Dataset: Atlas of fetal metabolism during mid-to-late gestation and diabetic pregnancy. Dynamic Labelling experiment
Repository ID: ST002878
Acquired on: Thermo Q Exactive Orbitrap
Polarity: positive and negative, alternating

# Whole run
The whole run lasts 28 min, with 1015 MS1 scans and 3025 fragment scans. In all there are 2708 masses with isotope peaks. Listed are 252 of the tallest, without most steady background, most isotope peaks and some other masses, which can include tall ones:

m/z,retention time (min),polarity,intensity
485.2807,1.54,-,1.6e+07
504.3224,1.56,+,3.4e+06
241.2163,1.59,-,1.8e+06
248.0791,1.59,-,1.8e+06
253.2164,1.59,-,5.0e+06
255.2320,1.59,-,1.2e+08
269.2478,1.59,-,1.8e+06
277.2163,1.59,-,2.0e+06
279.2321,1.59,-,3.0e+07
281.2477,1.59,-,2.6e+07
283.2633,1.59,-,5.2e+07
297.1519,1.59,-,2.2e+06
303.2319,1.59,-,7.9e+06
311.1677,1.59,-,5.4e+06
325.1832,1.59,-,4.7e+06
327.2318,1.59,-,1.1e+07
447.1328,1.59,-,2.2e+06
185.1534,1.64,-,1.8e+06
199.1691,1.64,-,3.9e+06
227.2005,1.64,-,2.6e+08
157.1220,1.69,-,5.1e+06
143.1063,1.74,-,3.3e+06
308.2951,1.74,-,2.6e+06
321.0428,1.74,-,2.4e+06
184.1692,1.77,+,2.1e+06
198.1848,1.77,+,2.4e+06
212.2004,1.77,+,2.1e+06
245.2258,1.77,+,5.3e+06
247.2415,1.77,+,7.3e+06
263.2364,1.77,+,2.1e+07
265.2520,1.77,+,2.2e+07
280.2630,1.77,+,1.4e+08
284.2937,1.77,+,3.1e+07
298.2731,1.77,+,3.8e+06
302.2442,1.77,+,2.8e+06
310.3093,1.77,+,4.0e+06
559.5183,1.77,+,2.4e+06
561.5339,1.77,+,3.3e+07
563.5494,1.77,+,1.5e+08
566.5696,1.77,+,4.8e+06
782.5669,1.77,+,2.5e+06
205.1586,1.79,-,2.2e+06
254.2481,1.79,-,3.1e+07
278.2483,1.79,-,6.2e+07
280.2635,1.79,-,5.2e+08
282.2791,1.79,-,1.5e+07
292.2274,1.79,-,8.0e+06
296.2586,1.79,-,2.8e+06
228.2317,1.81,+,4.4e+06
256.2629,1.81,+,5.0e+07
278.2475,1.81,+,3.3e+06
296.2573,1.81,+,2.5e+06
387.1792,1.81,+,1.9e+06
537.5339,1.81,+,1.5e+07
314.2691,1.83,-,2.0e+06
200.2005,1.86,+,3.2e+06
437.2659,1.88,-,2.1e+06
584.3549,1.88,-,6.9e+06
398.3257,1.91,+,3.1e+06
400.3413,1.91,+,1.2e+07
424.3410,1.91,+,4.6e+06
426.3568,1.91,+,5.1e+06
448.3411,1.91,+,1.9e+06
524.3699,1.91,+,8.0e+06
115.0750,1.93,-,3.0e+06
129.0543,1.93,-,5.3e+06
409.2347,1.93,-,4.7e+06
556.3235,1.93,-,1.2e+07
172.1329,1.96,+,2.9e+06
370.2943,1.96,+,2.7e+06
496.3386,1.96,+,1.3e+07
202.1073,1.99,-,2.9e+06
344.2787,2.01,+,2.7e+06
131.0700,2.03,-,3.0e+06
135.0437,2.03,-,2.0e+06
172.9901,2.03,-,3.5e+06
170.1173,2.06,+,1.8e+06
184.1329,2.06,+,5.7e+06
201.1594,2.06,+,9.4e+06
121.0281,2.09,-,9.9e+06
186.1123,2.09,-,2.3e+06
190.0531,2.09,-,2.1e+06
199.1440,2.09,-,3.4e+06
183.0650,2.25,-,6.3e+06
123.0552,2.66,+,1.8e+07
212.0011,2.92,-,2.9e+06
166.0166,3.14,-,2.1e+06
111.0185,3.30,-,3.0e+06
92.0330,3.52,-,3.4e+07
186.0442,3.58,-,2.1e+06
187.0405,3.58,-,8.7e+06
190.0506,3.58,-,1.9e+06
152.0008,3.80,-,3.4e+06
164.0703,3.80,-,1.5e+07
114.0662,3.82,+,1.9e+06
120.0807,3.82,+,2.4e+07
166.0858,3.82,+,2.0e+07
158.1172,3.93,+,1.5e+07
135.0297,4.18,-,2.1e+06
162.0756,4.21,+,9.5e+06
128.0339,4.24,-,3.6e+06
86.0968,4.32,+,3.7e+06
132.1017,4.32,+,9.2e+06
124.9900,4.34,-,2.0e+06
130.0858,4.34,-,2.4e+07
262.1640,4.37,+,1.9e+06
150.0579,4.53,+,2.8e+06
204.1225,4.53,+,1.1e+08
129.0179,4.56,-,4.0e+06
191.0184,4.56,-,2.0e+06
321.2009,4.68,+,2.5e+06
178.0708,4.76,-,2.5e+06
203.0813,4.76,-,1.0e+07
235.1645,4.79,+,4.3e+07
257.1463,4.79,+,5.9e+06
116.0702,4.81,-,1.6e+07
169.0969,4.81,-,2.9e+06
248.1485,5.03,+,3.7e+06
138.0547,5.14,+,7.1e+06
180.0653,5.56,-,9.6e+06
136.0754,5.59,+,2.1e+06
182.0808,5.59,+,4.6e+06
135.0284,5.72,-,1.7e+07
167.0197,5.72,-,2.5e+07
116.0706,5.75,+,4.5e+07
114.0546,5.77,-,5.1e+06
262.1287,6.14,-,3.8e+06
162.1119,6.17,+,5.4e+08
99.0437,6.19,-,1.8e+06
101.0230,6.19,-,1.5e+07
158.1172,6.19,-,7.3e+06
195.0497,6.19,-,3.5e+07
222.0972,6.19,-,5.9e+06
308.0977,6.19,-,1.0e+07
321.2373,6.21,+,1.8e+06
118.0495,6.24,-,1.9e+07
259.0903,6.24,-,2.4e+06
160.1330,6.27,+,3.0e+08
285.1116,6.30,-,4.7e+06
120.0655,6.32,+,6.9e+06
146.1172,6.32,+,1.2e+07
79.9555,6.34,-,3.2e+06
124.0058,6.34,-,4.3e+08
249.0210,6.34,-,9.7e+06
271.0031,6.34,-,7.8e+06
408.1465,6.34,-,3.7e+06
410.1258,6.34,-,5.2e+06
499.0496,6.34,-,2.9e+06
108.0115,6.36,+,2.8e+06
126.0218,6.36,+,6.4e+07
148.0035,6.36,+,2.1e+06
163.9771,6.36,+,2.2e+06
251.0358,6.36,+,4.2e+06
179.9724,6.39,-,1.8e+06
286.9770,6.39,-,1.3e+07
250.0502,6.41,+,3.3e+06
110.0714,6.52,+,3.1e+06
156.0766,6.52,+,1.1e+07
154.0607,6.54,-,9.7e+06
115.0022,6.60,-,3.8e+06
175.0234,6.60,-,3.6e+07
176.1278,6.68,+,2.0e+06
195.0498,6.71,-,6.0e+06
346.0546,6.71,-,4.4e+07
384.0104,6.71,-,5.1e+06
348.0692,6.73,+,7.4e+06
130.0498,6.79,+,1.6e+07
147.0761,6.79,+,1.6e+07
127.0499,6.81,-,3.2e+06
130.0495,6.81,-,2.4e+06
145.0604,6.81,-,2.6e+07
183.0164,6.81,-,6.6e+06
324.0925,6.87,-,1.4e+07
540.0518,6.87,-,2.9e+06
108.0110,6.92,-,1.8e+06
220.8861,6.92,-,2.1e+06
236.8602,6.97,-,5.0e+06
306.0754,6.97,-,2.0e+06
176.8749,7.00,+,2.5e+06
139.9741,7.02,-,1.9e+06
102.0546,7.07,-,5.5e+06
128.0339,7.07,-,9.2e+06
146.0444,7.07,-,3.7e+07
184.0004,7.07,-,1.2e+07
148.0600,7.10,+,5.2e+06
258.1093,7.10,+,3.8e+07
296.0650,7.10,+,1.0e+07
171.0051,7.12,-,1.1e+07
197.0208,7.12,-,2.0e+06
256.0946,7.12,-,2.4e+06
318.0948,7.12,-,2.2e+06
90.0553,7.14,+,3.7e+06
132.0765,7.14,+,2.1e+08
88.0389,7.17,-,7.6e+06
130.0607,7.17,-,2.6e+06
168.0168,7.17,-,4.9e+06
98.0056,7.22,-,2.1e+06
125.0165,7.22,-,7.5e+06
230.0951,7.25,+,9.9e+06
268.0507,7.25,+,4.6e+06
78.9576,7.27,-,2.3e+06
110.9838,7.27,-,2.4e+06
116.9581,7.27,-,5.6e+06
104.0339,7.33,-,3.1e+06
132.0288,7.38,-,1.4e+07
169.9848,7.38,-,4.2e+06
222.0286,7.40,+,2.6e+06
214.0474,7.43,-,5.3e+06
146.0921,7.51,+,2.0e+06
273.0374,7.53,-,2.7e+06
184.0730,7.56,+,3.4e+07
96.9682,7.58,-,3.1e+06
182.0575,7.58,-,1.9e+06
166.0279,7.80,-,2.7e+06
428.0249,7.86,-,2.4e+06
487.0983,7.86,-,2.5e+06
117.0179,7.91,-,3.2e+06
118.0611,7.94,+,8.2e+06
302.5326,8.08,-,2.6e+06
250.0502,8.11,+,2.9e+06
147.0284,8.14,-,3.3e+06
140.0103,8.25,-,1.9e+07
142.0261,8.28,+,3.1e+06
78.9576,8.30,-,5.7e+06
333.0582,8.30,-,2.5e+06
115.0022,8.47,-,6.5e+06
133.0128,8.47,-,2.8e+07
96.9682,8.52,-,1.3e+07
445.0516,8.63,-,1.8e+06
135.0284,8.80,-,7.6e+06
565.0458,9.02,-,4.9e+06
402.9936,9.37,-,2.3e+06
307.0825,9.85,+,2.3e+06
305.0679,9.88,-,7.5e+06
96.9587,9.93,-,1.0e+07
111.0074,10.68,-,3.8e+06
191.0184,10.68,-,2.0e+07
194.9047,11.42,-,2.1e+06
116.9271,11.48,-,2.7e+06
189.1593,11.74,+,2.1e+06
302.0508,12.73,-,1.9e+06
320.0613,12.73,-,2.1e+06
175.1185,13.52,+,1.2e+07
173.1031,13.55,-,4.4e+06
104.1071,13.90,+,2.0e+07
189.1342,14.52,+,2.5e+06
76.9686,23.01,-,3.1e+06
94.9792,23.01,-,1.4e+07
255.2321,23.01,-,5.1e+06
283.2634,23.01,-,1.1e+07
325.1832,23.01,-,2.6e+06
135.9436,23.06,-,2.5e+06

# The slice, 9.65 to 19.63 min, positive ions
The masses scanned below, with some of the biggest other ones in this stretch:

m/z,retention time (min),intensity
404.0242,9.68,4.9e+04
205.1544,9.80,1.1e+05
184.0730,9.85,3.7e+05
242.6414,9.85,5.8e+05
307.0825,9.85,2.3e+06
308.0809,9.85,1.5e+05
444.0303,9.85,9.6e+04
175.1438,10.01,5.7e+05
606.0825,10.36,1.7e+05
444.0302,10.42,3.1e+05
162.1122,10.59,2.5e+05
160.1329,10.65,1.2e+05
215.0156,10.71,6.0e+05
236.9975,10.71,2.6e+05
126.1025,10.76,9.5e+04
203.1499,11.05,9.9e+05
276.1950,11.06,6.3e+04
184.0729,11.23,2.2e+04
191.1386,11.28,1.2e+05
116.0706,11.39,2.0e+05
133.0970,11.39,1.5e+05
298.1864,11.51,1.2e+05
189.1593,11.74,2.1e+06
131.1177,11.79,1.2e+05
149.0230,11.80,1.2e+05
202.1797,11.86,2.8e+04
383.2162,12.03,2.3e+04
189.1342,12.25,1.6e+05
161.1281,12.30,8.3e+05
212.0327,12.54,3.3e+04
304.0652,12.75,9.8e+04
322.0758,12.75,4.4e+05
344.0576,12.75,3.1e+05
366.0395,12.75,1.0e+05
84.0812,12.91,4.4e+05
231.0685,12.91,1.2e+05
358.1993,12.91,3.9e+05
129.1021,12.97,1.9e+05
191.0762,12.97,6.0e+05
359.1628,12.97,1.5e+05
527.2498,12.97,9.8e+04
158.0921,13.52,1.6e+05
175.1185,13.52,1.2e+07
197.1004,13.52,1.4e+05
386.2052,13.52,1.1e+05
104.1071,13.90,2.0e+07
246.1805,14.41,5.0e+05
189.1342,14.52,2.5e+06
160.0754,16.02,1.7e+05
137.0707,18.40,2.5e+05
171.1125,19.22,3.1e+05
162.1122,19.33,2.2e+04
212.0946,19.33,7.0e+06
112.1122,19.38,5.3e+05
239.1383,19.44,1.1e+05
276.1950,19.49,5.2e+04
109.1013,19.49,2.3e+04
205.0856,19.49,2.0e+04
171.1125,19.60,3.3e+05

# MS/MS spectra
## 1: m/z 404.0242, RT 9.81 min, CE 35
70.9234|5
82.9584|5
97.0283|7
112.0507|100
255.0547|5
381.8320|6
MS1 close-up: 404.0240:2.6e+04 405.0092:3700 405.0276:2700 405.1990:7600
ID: Tentatively Cytidine 5'-diphosphate, N=c1ccn(C2OC(COP(=O)(O)OP(=O)(O)O)C(O)C2O)c(O)n1 (C9H15N3O11P2, [M+H]+).
Assigned peaks: m/z 97.0283 C5H5O2+; m/z 112.0507 C4H6N3O+
Chance of each structure for C9H15N3O11P2 [M+H]+: 55% Cytidine 5'-diphosphate, N=c1ccn(C2OC(COP(=O)(O)OP(=O)(O)O)C(O)C2O)c(O)n1; 4% Nc1nc(=O)ccn1C1OC(COP(=O)(O)OP(=O)(O)O)C(O)C1O; 41% something else

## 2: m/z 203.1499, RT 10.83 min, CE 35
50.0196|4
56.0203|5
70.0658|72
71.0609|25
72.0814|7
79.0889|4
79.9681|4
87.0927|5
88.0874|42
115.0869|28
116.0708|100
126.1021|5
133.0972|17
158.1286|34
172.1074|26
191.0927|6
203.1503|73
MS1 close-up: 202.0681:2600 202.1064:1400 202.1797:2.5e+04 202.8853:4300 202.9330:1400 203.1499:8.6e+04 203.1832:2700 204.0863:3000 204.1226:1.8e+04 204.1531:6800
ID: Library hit: Symmetric dimethylarginine; C8H18N4O2; [M+H]+; CN=C(NC)NCCCC(N)C(=O)O. The spectrum does not separate it from N,N-dimethylarginine (CN(C)C(=N)NCCCC(N)C(=O)O).
Assigned peaks: m/z 70.0658 C4H8N+; m/z 71.0609 C3H7N2+; m/z 72.0814 C4H10N+; m/z 88.0874 C3H10N3+; m/z 115.0869 C5H11N2O+ (C3H8N2O lost); m/z 116.0708 C5H10NO2+ (C3H9N3 lost); m/z 126.1021 C6H12N3+ (C2H7NO2 lost); m/z 133.0972 C5H13N2O2+ (C3H6N2 lost); m/z 158.1286 C7H16N3O+ (CH3NO lost); m/z 172.1074 C7H14N3O2+ (CH5N lost); m/z 203.1503 C8H19N4O2+ (precursor)

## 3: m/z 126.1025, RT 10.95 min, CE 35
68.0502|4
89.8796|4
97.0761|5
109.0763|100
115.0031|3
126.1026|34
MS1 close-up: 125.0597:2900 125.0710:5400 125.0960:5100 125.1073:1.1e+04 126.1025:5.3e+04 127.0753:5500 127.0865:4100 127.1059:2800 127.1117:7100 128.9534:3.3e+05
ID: Ion C6H12N3+, likely [M+H]+ of C6H11N3; structure open.
Assigned peaks: m/z 68.0502 C4H6N+ (C2H6N2 lost); m/z 97.0761 C5H9N2+ (CH3N lost); m/z 109.0763 C6H9N2+ (NH3 lost); m/z 126.1026 C6H12N3+ (precursor)

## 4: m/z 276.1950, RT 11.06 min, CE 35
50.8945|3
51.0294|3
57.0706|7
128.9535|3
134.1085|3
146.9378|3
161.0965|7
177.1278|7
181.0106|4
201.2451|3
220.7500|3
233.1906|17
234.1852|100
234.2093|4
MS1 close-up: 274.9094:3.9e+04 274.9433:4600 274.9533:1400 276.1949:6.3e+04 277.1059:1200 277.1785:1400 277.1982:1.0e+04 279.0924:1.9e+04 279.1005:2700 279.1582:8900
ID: Composition C17H26NO2+; not identified further.
Assigned peaks: m/z 57.0706 C4H9+; m/z 161.0965 C11H13O+; m/z 177.1278 C12H17O+ (C5H9NO lost); m/z 233.1906 C16H25O+ (HNCO lost); m/z 234.1852 C15H24NO+ (C2H2O lost)
Chance of each structure for C17H25NO2 [M+H]+: 10% CC(C)(C)c1cc(C2CC(=O)N2)cc(C(C)(C)C)c1O (in silico); 3% 3-(3,5-ditert-butyl-2-hydroxyphenyl)prop-2-enamide, CC(C)(C)c1cc(C=CC(N)=O)c(O)c(C(C)(C)C)c1; 87% something else

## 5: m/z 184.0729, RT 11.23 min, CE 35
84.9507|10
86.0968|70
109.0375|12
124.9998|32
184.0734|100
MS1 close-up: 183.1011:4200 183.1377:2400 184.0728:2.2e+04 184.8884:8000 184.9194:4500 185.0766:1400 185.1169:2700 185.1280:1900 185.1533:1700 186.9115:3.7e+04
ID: Best ion formula, uncertain: C5H15NO4P+.
Assigned peaks: m/z 86.0968 C5H12N+ (H3PO4 lost); m/z 124.9998 C2H6O4P+ (C3H9N lost); m/z 184.0734 C5H15NO4P+ (precursor)

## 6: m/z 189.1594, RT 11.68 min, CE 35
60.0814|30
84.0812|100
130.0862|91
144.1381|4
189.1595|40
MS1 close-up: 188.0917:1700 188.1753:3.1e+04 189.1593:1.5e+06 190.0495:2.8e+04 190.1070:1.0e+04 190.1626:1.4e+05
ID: Composition C9H21N2O2+; not identified further. Class: Carboxylic acids and derivatives.
Assigned peaks: m/z 60.0814 C3H10N+; m/z 84.0812 C5H10N+; m/z 130.0862 C6H12NO2+ (C3H9N lost); m/z 144.1381 C8H18NO+ (CH3NO lost); m/z 189.1595 C9H21N2O2+ (precursor)

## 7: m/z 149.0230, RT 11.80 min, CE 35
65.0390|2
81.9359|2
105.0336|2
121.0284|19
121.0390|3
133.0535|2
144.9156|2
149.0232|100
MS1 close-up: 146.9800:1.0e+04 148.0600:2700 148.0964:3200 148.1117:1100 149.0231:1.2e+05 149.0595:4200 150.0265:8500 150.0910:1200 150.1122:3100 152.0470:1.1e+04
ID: Composition C8H5O3+; not identified further.
Assigned peaks: m/z 65.0390 C5H5+ (C3O3 lost); m/z 105.0336 C7H5O+ (CO2 lost); m/z 121.0284 C7H5O2+ (CO lost); m/z 149.0232 C8H5O3+ (precursor)

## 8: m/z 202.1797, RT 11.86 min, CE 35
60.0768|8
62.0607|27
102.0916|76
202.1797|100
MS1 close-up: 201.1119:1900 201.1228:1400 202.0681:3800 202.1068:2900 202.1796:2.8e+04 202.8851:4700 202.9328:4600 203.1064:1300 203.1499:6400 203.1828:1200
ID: Composition C11H24NO2+; not identified further.
Assigned peaks: m/z 62.0607 C2H8NO+; m/z 102.0916 C5H12NO+; m/z 202.1797 C11H24NO2+ (precursor)
Chance of each structure for C11H23NO2 [M+H]+: 46% 4-Hydroxy-1-(2-hydroxyethyl)-2,2,6,6-tetramethylpiperidine, CC1(C)CC(O)CC(C)(C)N1CCO; 54% something else

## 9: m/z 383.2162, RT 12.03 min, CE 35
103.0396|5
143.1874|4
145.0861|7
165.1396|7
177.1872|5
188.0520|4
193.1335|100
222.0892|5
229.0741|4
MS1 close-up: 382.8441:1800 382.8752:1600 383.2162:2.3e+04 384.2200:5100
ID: By mass alone: 145.0861 C7H13O3+. Formula candidates: C19H31N2O6+, score 0.50.

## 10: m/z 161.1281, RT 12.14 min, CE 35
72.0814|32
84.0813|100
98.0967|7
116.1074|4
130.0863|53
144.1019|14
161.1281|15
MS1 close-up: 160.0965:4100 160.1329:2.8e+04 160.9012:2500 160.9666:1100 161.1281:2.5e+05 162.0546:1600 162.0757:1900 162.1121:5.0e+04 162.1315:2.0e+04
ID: Level 2: N-Methyllysine | C7H16N2O2 | [M+H]+ | CNCCCCC(N)C(=O)O.
Assigned peaks: m/z 84.0813 C5H10N+ (C2H7NO2 lost); m/z 98.0967 C6H12N+ (CH5NO2 lost); m/z 116.1074 C6H14NO+ (CH3NO lost); m/z 130.0863 C6H12NO2+ (CH5N lost); m/z 144.1019 C7H14NO2+ (NH3 lost); m/z 161.1281 C7H17N2O2+ (precursor)

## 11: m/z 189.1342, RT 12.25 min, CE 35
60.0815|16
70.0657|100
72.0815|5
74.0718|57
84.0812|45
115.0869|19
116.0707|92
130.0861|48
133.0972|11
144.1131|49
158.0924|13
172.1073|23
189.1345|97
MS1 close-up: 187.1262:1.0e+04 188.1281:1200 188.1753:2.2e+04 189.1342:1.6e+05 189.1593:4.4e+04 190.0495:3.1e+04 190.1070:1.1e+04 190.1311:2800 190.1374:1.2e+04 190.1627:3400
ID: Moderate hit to Targinine, N=C(NC)NCCCC(N)C(=O)O; C7H16N4O2 as [M+H]+. The formula is firmer than the structure.
Assigned peaks: m/z 70.0657 C4H8N+; m/z 72.0815 C4H10N+; m/z 115.0869 C5H11N2O+ (C2H6N2O lost); m/z 116.0707 C5H10NO2+ (C2H7N3 lost); m/z 133.0972 C5H13N2O2+ (C2H4N2 lost); m/z 144.1131 C6H14N3O+ (CH3NO lost); m/z 158.0924 C6H12N3O2+ (CH5N lost); m/z 172.1073 C7H14N3O2+ (NH3 lost); m/z 189.1345 C7H17N4O2+ (precursor)

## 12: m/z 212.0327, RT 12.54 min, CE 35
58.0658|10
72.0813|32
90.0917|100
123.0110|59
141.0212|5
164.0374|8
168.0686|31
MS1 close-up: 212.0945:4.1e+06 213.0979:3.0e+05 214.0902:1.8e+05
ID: By mass alone: 72.0813 C4H10N+, 58.0658 C3H8N+. The spectrum may be mixed.

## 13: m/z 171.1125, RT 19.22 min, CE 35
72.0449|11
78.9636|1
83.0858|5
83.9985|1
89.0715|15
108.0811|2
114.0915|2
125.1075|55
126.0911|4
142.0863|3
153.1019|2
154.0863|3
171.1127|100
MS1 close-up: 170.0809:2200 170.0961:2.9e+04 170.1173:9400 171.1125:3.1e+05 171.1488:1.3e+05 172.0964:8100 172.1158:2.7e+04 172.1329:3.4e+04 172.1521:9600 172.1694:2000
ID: Composition C8H15N2O2+; not identified further.
Assigned peaks: m/z 72.0449 C3H6NO+ (C5H9NO lost); m/z 83.0858 C6H11+ (C2H4N2O2 lost); m/z 89.0715 C3H9N2O+ (C5H6O lost); m/z 114.0915 C6H12NO+ (C2H3NO lost); m/z 125.1075 C7H13N2+ (CH2O2 lost); m/z 126.0911 C7H12NO+ (CH3NO lost); m/z 142.0863 C7H12NO2+ (CH3N lost); m/z 153.1019 C8H13N2O+ (H2O lost); m/z 154.0863 C8H12NO2+ (NH3 lost); m/z 171.1127 C8H15N2O2+ (precursor)

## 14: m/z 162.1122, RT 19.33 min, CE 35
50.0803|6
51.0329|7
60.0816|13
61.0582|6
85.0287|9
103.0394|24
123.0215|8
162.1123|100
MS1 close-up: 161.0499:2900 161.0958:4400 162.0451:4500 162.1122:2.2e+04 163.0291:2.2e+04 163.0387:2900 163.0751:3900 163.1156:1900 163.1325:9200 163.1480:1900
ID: Composition C7H16NO3+; not identified further.
Assigned peaks: m/z 60.0816 C3H10N+; m/z 85.0287 C4H5O2+; m/z 103.0394 C4H7O3+ (C3H9N lost); m/z 162.1123 C7H16NO3+ (precursor)

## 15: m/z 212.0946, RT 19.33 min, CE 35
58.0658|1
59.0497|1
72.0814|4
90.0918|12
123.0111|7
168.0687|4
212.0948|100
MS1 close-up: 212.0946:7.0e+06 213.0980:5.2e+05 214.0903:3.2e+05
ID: Composition C7H18NO4S+; not identified further. Class: Organic sulfonic acids and derivatives.
Assigned peaks: m/z 58.0658 C3H8N+; m/z 59.0497 C3H7O+; m/z 72.0814 C4H10N+; m/z 90.0918 C4H12NO+; m/z 123.0111 C3H7O3S+ (C4H11NO lost); m/z 168.0687 C5H14NO3S+ (C2H4O lost); m/z 212.0948 C7H18NO4S+ (precursor)

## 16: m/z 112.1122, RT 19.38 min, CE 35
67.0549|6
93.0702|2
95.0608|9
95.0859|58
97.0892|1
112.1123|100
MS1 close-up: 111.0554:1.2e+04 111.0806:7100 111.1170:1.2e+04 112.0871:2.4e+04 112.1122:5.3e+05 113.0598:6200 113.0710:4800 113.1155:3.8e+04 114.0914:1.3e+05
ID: Composition C7H14N+; not identified further.
Assigned peaks: m/z 67.0549 C5H7+ (C2H7N lost); m/z 95.0859 C7H11+ (NH3 lost); m/z 112.1123 C7H14N+ (precursor)

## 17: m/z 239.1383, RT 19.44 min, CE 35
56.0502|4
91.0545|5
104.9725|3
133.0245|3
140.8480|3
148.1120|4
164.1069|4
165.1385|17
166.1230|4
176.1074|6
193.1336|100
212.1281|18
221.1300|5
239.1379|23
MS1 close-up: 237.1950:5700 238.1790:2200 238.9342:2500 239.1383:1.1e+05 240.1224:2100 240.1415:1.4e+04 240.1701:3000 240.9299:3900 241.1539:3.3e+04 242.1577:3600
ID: Composition C12H19N2O3+; not identified further.
Assigned peaks: m/z 91.0545 C7H7+; m/z 148.1120 C10H14N+ (C2H5NO3 lost); m/z 164.1069 C10H14NO+ (C2H5NO2 lost); m/z 165.1385 C10H17N2+ (C2H2O3 lost); m/z 166.1230 C10H16NO+ (C2H3NO2 lost); m/z 176.1074 C11H14NO+ (CH5NO2 lost); m/z 193.1336 C11H17N2O+ (CH2O2 lost); m/z 212.1281 C11H18NO3+ (HCN lost); m/z 239.1379 C12H19N2O3+ (precursor)
Chance of each structure for C12H18N2O3 [M+H]+: 4% O=C(O)C1C2CNCC(C2)C2CCCC(=O)N21; 4% 2-amino-6-(2-formyl-5-methylpyrrol-1-yl)hexanoic acid, Cc1ccc(C=O)n1CCCCC(N)C(=O)O (in silico); 3% O=C(O)C1CC2(CN1)CC1(CCCC1)NC2=O; 89% something else

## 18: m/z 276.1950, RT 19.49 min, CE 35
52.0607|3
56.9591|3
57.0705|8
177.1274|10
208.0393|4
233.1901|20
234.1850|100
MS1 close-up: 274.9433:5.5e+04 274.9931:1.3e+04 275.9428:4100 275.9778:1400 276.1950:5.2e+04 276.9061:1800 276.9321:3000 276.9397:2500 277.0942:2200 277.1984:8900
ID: Composition C17H26NO2+; not identified further.
Assigned peaks: m/z 57.0705 C4H9+; m/z 177.1274 C12H17O+ (C5H9NO lost); m/z 233.1901 C16H25O+ (HNCO lost); m/z 234.1850 C15H24NO+ (C2H2O lost)

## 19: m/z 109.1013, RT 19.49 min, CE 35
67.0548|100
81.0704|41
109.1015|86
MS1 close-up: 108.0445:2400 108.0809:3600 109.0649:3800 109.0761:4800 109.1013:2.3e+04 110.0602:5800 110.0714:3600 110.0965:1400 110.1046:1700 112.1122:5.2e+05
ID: Composition C8H13+; not identified further.
Assigned peaks: m/z 67.0548 C5H7+ (C3H6 lost); m/z 81.0704 C6H9+ (C2H4 lost); m/z 109.1015 C8H13+ (precursor)

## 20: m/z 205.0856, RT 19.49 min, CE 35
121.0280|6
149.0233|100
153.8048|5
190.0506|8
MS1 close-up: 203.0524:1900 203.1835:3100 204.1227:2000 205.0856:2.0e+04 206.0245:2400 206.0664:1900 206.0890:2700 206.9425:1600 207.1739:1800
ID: Composition C12H13O3+; not identified further.
Assigned peaks: m/z 121.0280 C7H5O2+ (C5H8O lost); m/z 149.0233 C8H5O3+ (C4H8 lost)
Chance of each structure for C12H14O4 [M+H-H2O]+: 27% Diethyl phthalate, CCOC(=O)c1ccccc1C(=O)OCC; 73% something else

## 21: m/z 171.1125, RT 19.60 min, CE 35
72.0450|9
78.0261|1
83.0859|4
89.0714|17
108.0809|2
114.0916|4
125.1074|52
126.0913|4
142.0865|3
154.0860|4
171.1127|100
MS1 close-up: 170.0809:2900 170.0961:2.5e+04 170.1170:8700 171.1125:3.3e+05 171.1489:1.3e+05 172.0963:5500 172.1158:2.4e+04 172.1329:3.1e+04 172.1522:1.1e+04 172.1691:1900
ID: Composition C8H15N2O2+; not identified further.
Assigned peaks: m/z 72.0450 C3H6NO+ (C5H9NO lost); m/z 83.0859 C6H11+ (C2H4N2O2 lost); m/z 89.0714 C3H9N2O+ (C5H6O lost); m/z 114.0916 C6H12NO+ (C2H3NO lost); m/z 125.1074 C7H13N2+ (CH2O2 lost); m/z 126.0913 C7H12NO+ (CH3NO lost); m/z 142.0865 C7H12NO2+ (CH3N lost); m/z 154.0860 C8H12NO2+ (NH3 lost); m/z 171.1127 C8H15N2O2+ (precursor)

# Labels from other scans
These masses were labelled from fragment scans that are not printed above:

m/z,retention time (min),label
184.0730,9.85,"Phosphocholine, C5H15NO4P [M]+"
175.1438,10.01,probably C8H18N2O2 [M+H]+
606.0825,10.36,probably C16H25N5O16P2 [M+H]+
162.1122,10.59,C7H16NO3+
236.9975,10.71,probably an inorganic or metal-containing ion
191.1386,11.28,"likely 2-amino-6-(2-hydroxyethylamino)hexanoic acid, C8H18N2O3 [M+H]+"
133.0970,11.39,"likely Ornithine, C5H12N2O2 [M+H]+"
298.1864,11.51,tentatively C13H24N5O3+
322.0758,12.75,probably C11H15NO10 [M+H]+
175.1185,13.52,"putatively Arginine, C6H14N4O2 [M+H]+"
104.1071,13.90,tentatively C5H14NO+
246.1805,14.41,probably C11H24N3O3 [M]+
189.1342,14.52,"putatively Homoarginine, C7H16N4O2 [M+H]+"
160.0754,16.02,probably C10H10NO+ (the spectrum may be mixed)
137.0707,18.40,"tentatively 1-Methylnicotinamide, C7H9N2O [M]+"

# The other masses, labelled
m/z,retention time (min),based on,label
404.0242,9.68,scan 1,"tentatively Cytidine 5'-diphosphate, C9H15N3O11P2 [M+H]+"
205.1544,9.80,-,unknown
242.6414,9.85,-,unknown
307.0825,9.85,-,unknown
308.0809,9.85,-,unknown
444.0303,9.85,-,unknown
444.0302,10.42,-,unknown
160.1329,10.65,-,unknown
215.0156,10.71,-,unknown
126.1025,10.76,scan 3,probably C6H11N3 [M+H]+
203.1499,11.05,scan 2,"putatively Symmetric dimethylarginine or an isomer, C8H18N4O2 [M+H]+"
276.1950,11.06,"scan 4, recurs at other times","C17H26NO2+ (perhaps background, or a peak's tail)"
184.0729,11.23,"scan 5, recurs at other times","tentatively C5H15NO4P+ (perhaps background, or a peak's tail)"
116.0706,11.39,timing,probably [M+H-NH3]+ of the molecule that gives 133.0970 (likely Ornithine)
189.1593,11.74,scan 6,C9H21N2O2+
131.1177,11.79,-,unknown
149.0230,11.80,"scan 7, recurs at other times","C8H5O3+ (perhaps background, or a peak's tail)"
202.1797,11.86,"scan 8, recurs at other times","C11H24NO2+ (perhaps background, or a peak's tail)"
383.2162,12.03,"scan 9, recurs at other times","unknown (perhaps background, or a peak's tail)"
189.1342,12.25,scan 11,"tentatively Targinine or an isomer, C7H16N4O2 [M+H]+"
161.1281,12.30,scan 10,"putatively N-Methyllysine, C7H16N2O2 [M+H]+"
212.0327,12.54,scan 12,unknown
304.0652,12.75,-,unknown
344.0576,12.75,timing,probably [M+Na]+ of the molecule that gives 322.0758 (C11H15NO10)
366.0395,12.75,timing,probably [M+2Na-H]+ of the molecule that gives 322.0758 (C11H15NO10)
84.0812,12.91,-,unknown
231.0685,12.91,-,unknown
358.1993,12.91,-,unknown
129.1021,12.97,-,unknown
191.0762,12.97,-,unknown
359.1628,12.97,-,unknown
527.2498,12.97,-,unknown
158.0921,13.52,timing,probably [M+H-NH3]+ of the molecule that gives 175.1185 (putatively Arginine)
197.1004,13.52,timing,probably [M+Na]+ of the molecule that gives 175.1185 (putatively Arginine)
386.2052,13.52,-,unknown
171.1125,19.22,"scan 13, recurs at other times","C8H15N2O2+ (perhaps background, or a peak's tail)"
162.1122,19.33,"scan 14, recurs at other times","C7H16NO3+ (perhaps background, or a peak's tail)"
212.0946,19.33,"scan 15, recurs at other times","C7H18NO4S+ (perhaps background, or a peak's tail)"
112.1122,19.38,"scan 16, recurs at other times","C7H14N+ (perhaps background, or a peak's tail)"
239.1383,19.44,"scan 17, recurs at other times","C12H19N2O3+ (perhaps background, or a peak's tail)"
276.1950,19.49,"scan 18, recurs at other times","C17H26NO2+ (perhaps background, or a peak's tail)"
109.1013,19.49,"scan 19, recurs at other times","C8H13+ (perhaps background, or a peak's tail)"
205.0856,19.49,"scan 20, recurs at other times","C12H13O3+ (perhaps background, or a peak's tail)"
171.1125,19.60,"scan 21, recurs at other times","C8H15N2O2+ (perhaps background, or a peak's tail)"

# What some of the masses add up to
- At 11.39 min, 2 masses probably come from one molecule, likely Ornithine (C5H12N2O2): 133.0970 [M+H]+ and 116.0706 [M+H-NH3]+.
- At 12.75 min, 3 masses probably come from one molecule, C11H15NO10: 322.0758 [M+H]+, 344.0576 [M+Na]+ and 366.0395 [M+2Na-H]+.
- At 13.52 min, 3 masses probably come from one molecule, putatively Arginine (C6H14N4O2): 175.1185 [M+H]+, 197.1004 [M+Na]+ and 158.0921 [M+H-NH3]+.